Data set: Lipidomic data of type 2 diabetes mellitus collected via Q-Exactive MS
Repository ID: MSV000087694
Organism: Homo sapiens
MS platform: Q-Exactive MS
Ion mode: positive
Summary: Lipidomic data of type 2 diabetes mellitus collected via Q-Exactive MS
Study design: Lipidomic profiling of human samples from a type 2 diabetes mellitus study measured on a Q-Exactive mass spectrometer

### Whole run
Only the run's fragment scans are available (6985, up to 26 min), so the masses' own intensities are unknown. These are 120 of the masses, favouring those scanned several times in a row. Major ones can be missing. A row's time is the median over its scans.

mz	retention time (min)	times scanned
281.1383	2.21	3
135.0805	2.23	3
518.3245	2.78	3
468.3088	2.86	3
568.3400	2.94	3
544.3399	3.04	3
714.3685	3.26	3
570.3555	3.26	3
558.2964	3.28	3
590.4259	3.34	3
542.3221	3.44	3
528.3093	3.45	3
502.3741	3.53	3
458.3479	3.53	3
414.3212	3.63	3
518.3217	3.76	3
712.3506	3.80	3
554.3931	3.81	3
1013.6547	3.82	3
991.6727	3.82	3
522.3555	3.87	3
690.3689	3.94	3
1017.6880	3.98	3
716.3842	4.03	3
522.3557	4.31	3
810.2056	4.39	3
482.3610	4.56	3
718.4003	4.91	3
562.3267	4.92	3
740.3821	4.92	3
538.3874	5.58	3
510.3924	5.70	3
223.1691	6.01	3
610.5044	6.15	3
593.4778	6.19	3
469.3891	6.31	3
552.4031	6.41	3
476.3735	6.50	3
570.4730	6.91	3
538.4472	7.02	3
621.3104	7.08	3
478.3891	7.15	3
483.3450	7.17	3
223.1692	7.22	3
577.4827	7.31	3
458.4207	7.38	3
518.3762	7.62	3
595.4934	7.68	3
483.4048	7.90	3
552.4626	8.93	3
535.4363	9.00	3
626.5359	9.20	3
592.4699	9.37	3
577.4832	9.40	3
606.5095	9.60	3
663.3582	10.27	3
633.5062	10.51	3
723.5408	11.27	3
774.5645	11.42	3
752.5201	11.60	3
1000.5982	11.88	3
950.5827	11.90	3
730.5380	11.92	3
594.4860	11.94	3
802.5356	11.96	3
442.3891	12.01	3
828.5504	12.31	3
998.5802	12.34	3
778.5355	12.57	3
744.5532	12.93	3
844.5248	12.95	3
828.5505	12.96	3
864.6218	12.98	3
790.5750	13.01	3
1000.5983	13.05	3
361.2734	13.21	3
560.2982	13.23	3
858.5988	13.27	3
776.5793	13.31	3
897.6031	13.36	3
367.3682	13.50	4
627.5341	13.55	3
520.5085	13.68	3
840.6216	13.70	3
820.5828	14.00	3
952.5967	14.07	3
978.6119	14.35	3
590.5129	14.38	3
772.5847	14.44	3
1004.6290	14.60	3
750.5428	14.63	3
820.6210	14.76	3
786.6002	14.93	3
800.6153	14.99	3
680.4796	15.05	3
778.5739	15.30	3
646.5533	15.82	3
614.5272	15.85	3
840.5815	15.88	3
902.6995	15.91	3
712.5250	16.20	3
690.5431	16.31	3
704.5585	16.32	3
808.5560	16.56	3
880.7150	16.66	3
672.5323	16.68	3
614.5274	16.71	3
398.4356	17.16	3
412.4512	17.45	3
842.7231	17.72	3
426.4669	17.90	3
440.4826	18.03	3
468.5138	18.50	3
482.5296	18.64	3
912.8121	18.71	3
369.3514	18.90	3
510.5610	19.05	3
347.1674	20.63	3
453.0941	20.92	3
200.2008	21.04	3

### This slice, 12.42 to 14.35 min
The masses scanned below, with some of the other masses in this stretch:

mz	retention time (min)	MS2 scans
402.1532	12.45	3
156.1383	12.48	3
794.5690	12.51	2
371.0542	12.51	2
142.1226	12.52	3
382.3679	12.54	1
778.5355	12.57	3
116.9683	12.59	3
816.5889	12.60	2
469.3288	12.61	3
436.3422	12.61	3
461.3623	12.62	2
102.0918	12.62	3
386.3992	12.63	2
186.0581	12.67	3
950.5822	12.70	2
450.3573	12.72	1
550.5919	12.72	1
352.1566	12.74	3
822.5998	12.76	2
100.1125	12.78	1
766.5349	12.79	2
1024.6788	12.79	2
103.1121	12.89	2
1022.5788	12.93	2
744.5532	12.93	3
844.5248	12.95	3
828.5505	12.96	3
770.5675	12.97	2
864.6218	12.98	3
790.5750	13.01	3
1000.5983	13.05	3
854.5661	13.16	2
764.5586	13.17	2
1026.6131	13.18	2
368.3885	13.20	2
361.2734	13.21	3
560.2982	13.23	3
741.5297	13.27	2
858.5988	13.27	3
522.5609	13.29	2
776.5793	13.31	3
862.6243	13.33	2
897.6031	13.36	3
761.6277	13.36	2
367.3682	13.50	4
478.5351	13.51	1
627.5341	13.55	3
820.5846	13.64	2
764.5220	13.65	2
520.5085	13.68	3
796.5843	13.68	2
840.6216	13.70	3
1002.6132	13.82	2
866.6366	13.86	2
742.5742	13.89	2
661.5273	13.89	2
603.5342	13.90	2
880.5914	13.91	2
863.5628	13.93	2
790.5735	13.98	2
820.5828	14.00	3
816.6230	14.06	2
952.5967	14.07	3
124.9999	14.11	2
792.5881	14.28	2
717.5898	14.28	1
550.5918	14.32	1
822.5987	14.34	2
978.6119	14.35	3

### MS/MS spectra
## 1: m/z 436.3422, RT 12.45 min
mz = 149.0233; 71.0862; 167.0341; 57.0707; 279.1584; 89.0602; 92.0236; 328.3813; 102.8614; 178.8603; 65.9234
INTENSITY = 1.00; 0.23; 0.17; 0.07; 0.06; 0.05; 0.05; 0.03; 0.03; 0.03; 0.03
Likely formula C26H42O4 ([M+NH4]+, ion C26H46NO4+). Likely class: Benzene and substituted derivatives.
Candidates for C26H42O4 [M+NH4]+, with the chance of each:
  Dinonyl phthalate, CCCCCCCCCOC(=O)c1ccccc1C(=O)OCCCCCCCCC: 11%
  Octyl decyl phthalate, CCCCCCCCCCOC(=O)c1ccccc1C(=O)OCCCCCCCC: 5%
  1-O-heptyl 2-O-undecyl benzene-1,2-dicarboxylate, CCCCCCCCCCCOC(=O)c1ccccc1C(=O)OCCCCCCC: 4%
  bis(2-ethylheptyl) benzene-1,2-dicarboxylate, CCCCCC(CC)COC(=O)c1ccccc1C(=O)OCC(CC)CCCCC: 3%
  none of these: 77%
Peak assignments:
  167.0341 C8H7O4+
  149.0233 C8H5O3+
  71.0862 C5H11+
  57.0707 C4H9+

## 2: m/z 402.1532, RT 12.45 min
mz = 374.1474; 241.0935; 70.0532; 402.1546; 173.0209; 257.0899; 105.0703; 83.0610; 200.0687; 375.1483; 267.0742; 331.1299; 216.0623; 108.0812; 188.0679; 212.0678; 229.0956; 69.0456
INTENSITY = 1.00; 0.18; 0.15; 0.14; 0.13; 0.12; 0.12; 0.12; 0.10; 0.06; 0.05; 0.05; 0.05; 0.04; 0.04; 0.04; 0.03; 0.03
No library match. No formula scored well. Fragments with one fitting formula: 105.0703 C8H9+, 83.0610 C4H7N2+.

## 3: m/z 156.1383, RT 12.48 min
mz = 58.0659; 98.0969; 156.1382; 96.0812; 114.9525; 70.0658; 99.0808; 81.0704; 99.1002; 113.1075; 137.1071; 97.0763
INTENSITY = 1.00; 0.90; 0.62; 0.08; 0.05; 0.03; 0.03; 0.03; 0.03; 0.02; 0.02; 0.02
[M+H]+ of C9H17NO; best candidate, uncertain: Triacetonamine, CC1(C)CC(=O)CC(C)(C)N1.
Candidates for C9H17NO [M+H]+, with the chance of each:
  Triacetonamine, CC1(C)CC(=O)CC(C)(C)N1: 66%
  none of these: 34%
Peak assignments:
  156.1382 C9H18NO+ (precursor)
  98.0969 C6H12N+
  96.0812 C6H10N+
  58.0659 C3H8N+

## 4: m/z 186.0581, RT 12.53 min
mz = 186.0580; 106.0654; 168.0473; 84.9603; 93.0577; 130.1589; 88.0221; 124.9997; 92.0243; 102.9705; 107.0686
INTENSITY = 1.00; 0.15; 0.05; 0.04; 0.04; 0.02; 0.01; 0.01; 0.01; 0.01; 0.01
Ion formula probably C8H12NO2S+. The call may need more than this one scan.
Peak assignments:
  186.0580 C8H12NO2S+ (precursor)
  106.0654 C7H8N+
  93.0577 C6H7N+•
  88.0221 C3H6NS+

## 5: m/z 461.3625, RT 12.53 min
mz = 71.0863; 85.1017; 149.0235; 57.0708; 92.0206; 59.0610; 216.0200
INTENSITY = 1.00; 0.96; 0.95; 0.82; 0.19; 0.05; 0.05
Tentatively CC(C)CCCCCCCCOC(=O)c1ccccc1C(=O)OCCCCCCCC(C)C or a related isomer (C29H48O4, [M+H]+).
Candidates for C29H48O4 [M+H]+, with the chance of each:
  CC(C)CCCCCCCCOC(=O)c1ccccc1C(=O)OCCCCCCCC(C)C: 16%
  1-O-decyl 2-O-undecyl benzene-1,2-dicarboxylate, CCCCCCCCCCCOC(=O)c1ccccc1C(=O)OCCCCCCCCCC: 8%
  CC(C)CCCCCCCCCCOC(=O)c1ccccc1C(=O)OCCCCCC(C)C: 5%
  1-O-decyl 2-O-(9-methyldecyl) benzene-1,2-dicarboxylate, CCCCCCCCCCOC(=O)c1ccccc1C(=O)OCCCCCCCCC(C)C: 4%
  2-O-(8-methylnonyl) 1-O-undecyl benzene-1,2-dicarboxylate, CCCCCCCCCCCOC(=O)c1ccccc1C(=O)OCCCCCCCC(C)C: 3%
  none of these: 64%
Peak assignments:
  149.0235 C8H5O3+
  85.1017 C6H13+
  71.0863 C5H11+
  57.0708 C4H9+

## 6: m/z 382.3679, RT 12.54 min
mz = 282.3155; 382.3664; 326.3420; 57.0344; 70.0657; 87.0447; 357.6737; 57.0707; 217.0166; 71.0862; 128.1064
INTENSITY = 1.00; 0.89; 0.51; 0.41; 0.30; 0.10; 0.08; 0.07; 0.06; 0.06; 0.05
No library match. No formula scored well. Fragments with one fitting formula: 87.0447 C4H7O2+, 71.0862 C5H11+, 70.0657 C4H8N+. Commonly read as 70.0657 (proline immonium), though other structures fit.

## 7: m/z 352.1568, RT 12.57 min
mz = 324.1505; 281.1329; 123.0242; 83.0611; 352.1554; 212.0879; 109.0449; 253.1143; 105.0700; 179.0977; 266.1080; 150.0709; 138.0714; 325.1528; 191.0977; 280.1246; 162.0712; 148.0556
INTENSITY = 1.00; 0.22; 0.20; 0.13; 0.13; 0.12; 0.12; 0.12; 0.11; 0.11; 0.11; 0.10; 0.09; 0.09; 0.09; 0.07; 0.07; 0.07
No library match. No formula scored well. Fragments with one fitting formula: 105.0700 C8H9+, 83.0611 C4H7N2+.

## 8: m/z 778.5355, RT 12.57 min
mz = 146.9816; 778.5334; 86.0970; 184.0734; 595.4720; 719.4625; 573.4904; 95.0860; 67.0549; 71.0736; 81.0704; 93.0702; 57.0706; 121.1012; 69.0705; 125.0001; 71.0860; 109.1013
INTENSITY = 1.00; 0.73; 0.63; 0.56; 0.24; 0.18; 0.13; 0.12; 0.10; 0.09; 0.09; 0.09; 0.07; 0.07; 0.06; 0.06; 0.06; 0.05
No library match. No formula scored well. Fragments with one fitting formula: 121.1012 C9H13+, 109.1013 C8H13+, 95.0860 C7H11+, 93.0702 C7H9+, 86.0970 C5H12N+, 81.0704 C6H9+, 71.0860 C5H11+, 69.0705 C5H9+, 67.0549 C5H7+, 57.0706 C4H9+.

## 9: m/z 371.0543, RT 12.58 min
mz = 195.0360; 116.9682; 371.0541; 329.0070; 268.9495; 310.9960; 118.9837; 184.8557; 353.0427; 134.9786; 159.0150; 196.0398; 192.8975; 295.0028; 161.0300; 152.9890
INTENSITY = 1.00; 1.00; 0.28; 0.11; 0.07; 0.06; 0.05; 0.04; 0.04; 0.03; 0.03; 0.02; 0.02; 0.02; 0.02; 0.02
Reads as metal adduct ion.

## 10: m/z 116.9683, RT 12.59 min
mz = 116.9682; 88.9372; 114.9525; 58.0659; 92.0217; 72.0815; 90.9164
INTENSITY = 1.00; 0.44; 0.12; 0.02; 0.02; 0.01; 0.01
Reads as inorganic or metal-containing ion.

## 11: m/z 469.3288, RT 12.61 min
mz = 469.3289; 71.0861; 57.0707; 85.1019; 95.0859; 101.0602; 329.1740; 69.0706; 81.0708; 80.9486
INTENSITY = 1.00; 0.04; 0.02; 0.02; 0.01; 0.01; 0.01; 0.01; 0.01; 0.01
Likely formula C28H46O4 ([M+Na]+, ion C28H46NaO4+). This scan alone may not settle the call.
Candidates for C28H46O4 [M+Na]+, with the chance of each:
  bis(2-propylheptyl) benzene-1,2-dicarboxylate, CCCCCC(CCC)COC(=O)c1ccccc1C(=O)OCC(CCC)CCCCC: 18%
  bis(2-ethyloctyl) benzene-1,2-dicarboxylate, CCCCCCC(CC)COC(=O)c1ccccc1C(=O)OCC(CC)CCCCCC: 15%
  bis(5-methyl-2-propan-2-ylhexyl) benzene-1,2-dicarboxylate, CC(C)CCC(COC(=O)c1ccccc1C(=O)OCC(CCC(C)C)C(C)C)C(C)C: 5%
  CCCCCC(CCC)COC(=O)c1ccccc1C(=O)OCC(CCC)CC(C)CC: 4%
  bis(4-methyl-2-propylhexyl) benzene-1,2-dicarboxylate, CCCC(COC(=O)c1ccccc1C(=O)OCC(CCC)CC(C)CC)CC(C)CC: 3%
  none of these: 55%
Peak assignments:
  469.3289 C28H46NaO4+ (precursor)
  329.1740 C18H26NaO4+
  101.0602 C5H9O2+
  95.0859 C7H11+
  85.1019 C6H13+
  81.0708 C6H9+
  71.0861 C5H11+
  69.0706 C5H9+
  57.0707 C4H9+

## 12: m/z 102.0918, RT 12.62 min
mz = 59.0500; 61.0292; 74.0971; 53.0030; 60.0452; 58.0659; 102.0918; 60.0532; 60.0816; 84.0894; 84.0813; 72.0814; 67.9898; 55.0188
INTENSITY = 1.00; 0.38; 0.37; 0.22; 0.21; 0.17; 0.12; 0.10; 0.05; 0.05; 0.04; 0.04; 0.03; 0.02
Ion formula probably C5H12NO+.
Peak assignments:
  102.0918 C5H12NO+ (precursor)
  84.0813 C5H10N+
  74.0971 C4H12N+
  72.0814 C4H10N+
  60.0816 C3H10N+
  60.0452 C2H6NO+
  59.0500 C3H7O+
  58.0659 C3H8N+

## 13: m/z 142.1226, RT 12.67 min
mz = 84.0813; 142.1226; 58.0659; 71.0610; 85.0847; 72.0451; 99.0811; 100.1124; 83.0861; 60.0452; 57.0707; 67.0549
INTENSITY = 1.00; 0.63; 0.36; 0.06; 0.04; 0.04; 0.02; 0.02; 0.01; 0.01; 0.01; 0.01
Likely formula C8H15NO ([M+H]+, ion C8H16NO+).
Peak assignments:
  142.1226 C8H16NO+ (precursor)
  84.0813 C5H10N+
  72.0451 C3H6NO+
  58.0659 C3H8N+

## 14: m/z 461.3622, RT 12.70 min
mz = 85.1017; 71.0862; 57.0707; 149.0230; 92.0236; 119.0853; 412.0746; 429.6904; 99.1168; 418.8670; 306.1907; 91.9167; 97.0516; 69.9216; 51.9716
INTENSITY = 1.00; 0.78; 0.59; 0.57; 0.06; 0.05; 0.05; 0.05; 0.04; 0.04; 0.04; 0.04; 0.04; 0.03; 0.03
Tentatively CC(C)CCCCCCCCOC(=O)c1ccccc1C(=O)OCCCCCCCC(C)C or a related isomer (C29H48O4, [M+H]+).
Candidates for C29H48O4 [M+H]+, with the chance of each:
  CC(C)CCCCCCCCOC(=O)c1ccccc1C(=O)OCCCCCCCC(C)C: 16%
  1-O-decyl 2-O-undecyl benzene-1,2-dicarboxylate, CCCCCCCCCCCOC(=O)c1ccccc1C(=O)OCCCCCCCCCC: 8%
  CC(C)CCCCCCCCCCOC(=O)c1ccccc1C(=O)OCCCCCC(C)C: 5%
  1-O-decyl 2-O-(9-methyldecyl) benzene-1,2-dicarboxylate, CCCCCCCCCCOC(=O)c1ccccc1C(=O)OCCCCCCCCC(C)C: 4%
  2-O-(8-methylnonyl) 1-O-undecyl benzene-1,2-dicarboxylate, CCCCCCCCCCCOC(=O)c1ccccc1C(=O)OCCCCCCCC(C)C: 3%
  none of these: 64%
Peak assignments:
  149.0230 C8H5O3+
  119.0853 C9H11+
  99.1168 C7H15+
  85.1017 C6H13+
  71.0862 C5H11+
  57.0707 C4H9+

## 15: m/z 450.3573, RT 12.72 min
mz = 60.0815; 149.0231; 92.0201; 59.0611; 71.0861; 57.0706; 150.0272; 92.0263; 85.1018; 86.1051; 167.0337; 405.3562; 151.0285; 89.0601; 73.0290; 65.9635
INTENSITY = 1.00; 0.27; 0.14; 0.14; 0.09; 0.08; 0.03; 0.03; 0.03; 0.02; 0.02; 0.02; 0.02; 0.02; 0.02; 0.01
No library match. No formula scored well. Fragments with one fitting formula: 71.0861 C5H11+, 57.0706 C4H9+.

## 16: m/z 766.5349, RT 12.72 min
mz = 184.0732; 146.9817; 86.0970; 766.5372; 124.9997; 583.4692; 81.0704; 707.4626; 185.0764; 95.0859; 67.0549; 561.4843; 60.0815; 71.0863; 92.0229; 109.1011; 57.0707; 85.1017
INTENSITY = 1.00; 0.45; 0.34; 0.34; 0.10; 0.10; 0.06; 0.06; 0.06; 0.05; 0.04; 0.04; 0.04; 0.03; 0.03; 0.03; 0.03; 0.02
Ion formula probably C41H78NNaO8P+.
Peak assignments:
  766.5372 C41H78NNaO8P+ (precursor)
  707.4626 C38H69NaO8P+
  146.9817 C2H5NaO4P+
  95.0859 C7H11+
  86.0970 C5H12N+
  81.0704 C6H9+
  67.0549 C5H7+

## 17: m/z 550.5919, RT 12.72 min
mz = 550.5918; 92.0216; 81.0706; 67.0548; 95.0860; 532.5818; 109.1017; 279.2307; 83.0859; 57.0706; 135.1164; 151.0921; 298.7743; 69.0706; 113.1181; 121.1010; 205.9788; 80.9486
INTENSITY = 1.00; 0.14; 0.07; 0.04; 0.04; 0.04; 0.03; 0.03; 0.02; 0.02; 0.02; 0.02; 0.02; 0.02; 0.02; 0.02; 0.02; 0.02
Ion formula probably C37H76NO+.
Candidates for C37H75NO [M+H]+, with the chance of each:
  heptatriacontanamide, CCCCCCCCCCCCCCCCCCCCCCCCCCCCCCCCCCCCC(N)=O: 21%
  19-nitrosoheptatriacontane, CCCCCCCCCCCCCCCCCCC(CCCCCCCCCCCCCCCCCC)N=O: 6%
  11,19-dibutyl-15-nitrosononacosane, CCCCCCCCCCC(CCCC)CCCC(CCCC(CCCC)CCCCCCCCCC)N=O: 4%
  none of these: 69%
Peak assignments:
  550.5918 C37H76NO+ (precursor)
  532.5818 C37H74N+
  135.1164 C10H15+
  121.1010 C9H13+
  109.1017 C8H13+
  95.0860 C7H11+
  83.0859 C6H11+
  81.0706 C6H9+
  69.0706 C5H9+
  67.0548 C5H7+
  57.0706 C4H9+

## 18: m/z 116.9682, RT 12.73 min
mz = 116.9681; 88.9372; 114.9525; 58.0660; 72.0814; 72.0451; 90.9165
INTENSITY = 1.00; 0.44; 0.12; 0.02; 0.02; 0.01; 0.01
Reads as inorganic or metal-containing ion.

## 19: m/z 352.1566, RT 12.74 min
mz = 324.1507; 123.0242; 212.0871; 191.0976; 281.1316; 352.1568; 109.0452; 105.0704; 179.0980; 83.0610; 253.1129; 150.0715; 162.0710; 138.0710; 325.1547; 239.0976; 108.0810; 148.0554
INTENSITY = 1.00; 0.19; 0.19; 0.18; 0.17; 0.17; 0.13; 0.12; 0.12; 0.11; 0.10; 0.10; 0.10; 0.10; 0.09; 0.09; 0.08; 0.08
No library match. No formula scored well. Fragments with one fitting formula: 108.0810 C7H10N+, 105.0704 C8H9+, 83.0610 C4H7N2+.

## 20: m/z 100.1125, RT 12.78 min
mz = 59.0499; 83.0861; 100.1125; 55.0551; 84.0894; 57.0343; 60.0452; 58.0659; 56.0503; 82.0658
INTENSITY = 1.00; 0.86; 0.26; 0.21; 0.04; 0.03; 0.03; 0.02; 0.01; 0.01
Composition C6H14N+; not identified further.
Peak assignments:
  100.1125 C6H14N+ (precursor)
  83.0861 C6H11+
  55.0551 C4H7+

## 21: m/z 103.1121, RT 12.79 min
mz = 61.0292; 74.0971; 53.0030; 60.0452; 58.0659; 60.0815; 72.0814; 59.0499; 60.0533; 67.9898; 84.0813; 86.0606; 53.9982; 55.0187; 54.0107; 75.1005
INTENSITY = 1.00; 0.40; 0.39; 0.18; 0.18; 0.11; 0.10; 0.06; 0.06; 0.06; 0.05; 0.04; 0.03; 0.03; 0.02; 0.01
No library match. No formula scored well. Fragments with one fitting formula: 74.0971 C4H12N+, 72.0814 C4H10N+.

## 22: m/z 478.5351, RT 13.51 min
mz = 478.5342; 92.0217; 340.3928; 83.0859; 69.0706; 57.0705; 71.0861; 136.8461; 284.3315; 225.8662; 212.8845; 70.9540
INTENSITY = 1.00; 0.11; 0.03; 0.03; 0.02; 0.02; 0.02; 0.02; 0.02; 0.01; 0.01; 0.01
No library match. No formula scored well. Fragments with one fitting formula: 83.0859 C6H11+, 71.0861 C5H11+, 69.0706 C5H9+, 57.0705 C4H9+.

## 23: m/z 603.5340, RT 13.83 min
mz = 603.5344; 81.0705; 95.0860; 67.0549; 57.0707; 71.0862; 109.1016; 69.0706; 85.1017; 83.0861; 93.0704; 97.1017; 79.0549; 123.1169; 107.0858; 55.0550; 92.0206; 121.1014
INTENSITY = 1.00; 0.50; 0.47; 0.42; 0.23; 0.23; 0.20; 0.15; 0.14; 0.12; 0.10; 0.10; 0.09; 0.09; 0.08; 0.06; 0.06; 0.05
Likely formula C39H72O5 ([M+H-H2O]+, ion C39H71O4+).
Peak assignments:
  603.5344 C39H71O4+ (precursor)
  123.1169 C9H15+
  121.1014 C9H13+
  109.1016 C8H13+
  107.0858 C8H11+
  97.1017 C7H13+
  95.0860 C7H11+
  93.0704 C7H9+
  85.1017 C6H13+
  83.0861 C6H11+
  81.0705 C6H9+
  79.0549 C6H7+
  71.0862 C5H11+
  69.0706 C5H9+
  67.0549 C5H7+
  57.0707 C4H9+
  55.0550 C4H7+

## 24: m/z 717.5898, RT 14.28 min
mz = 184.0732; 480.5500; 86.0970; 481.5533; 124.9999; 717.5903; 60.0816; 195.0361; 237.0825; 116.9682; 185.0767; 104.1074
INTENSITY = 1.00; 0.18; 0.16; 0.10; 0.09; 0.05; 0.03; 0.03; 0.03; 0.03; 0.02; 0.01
Lipid: SM 35:1;O2 (C40H81N2O6P, [M+H]+).
Peak assignments:
  717.5903 C40H82N2O6P+ (precursor)
  184.0732 C5H15NO4P+
  124.9999 C2H6O4P+
  86.0970 C5H12N+

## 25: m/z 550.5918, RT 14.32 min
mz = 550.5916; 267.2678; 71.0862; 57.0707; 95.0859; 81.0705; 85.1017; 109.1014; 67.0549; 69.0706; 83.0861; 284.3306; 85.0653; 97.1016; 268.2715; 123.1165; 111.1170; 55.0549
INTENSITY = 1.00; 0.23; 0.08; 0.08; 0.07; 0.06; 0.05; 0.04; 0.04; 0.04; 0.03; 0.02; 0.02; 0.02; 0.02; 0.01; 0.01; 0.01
Composition C37H76NO+; not identified further.
Peak assignments:
  550.5916 C37H76NO+ (precursor)
  123.1165 C9H15+
  111.1170 C8H15+
  109.1014 C8H13+
  97.1016 C7H13+
  95.0859 C7H11+
  85.1017 C6H13+
  85.0653 C5H9O+
  83.0861 C6H11+
  81.0705 C6H9+
  71.0862 C5H11+
  69.0706 C5H9+
  67.0549 C5H7+
  57.0707 C4H9+

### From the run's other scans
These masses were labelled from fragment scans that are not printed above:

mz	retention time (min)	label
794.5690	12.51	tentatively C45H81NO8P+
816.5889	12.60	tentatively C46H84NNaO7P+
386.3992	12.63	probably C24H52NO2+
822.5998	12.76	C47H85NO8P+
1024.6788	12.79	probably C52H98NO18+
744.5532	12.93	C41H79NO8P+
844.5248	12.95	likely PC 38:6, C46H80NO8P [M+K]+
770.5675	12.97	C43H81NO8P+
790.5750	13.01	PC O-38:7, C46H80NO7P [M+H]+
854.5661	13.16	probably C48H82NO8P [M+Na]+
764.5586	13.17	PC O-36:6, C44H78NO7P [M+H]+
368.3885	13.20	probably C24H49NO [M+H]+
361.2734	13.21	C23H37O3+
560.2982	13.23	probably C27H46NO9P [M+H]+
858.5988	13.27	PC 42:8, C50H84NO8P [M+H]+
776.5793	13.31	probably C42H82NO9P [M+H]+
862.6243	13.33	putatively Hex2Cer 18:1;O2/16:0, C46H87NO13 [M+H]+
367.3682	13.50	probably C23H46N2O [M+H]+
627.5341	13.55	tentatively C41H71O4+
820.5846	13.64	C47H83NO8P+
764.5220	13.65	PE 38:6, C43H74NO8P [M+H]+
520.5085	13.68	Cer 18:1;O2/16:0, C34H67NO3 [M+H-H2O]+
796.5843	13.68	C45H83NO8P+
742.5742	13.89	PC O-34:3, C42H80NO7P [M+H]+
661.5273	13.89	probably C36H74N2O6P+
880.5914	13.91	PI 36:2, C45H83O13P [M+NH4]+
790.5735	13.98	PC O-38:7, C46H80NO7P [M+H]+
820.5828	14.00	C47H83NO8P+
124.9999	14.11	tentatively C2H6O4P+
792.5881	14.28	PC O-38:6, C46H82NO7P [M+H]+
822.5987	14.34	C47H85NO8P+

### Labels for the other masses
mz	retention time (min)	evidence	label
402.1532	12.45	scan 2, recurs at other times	not assigned (perhaps background, or a peak's tail)
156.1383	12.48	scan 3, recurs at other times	tentatively Triacetonamine, C9H17NO [M+H]+, usually a lab contaminant (perhaps background, or a peak's tail)
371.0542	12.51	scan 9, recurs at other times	probably a metal adduct ion (perhaps background, or a peak's tail)
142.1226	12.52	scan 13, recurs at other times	probably C8H15NO [M+H]+ (perhaps background, or a peak's tail)
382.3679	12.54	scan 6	not assigned
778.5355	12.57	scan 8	not assigned
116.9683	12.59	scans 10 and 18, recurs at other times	probably an inorganic or metal-containing ion (perhaps background, or a peak's tail)
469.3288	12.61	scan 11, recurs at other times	probably C28H46O4 [M+Na]+ (perhaps background, or a peak's tail)
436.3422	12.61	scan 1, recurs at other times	probably C26H42O4 [M+NH4]+ (perhaps background, or a peak's tail)
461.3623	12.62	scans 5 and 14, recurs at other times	tentatively CC(C)CCCCCCCCOC(=O)c1ccccc1C(=O)OCCCCCCCC(C)C or an isomer, C29H48O4 [M+H]+, usually a lab contaminant (perhaps background, or a peak's tail)
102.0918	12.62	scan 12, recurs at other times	tentatively C5H12NO+ (perhaps background, or a peak's tail)
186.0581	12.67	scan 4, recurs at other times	tentatively C8H12NO2S+ (perhaps background, or a peak's tail)
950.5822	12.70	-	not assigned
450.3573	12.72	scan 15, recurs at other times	not assigned (perhaps background, or a peak's tail)
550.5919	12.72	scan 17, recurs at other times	tentatively C37H76NO+ (perhaps background, or a peak's tail)
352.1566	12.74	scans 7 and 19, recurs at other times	not assigned (perhaps background, or a peak's tail)
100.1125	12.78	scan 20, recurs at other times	C6H14N+ (perhaps background, or a peak's tail)
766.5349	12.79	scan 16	tentatively C41H78NNaO8P+
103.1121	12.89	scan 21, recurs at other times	not assigned (perhaps background, or a peak's tail)
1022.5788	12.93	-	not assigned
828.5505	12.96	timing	probably [M+Na]+ of the molecule that gives 844.5248 (likely PC 38:6)
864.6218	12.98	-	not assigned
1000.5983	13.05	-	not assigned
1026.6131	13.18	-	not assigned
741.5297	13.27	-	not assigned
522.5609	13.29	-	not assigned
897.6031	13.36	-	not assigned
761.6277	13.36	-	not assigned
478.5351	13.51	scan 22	not assigned
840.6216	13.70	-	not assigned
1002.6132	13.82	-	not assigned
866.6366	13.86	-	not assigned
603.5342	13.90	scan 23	probably C39H72O5 [M+H-H2O]+
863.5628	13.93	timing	probably [M+H]+ of the molecule that gives 880.5914 (PI 36:2)
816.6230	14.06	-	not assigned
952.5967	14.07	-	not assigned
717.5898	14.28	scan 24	SM 35:1;O2, C40H81N2O6P [M+H]+
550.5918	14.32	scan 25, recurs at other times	C37H76NO+ (perhaps background, or a peak's tail)
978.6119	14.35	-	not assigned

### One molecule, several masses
- At 12.95 min, 2 masses probably come from one molecule, likely PC 38:6 (C46H80NO8P): 844.5248 [M+K]+ and 828.5505 [M+Na]+.
- At 13.91 min, 2 masses probably come from one molecule, PI 36:2 (C45H83O13P): 880.5914 [M+NH4]+ and 863.5628 [M+H]+.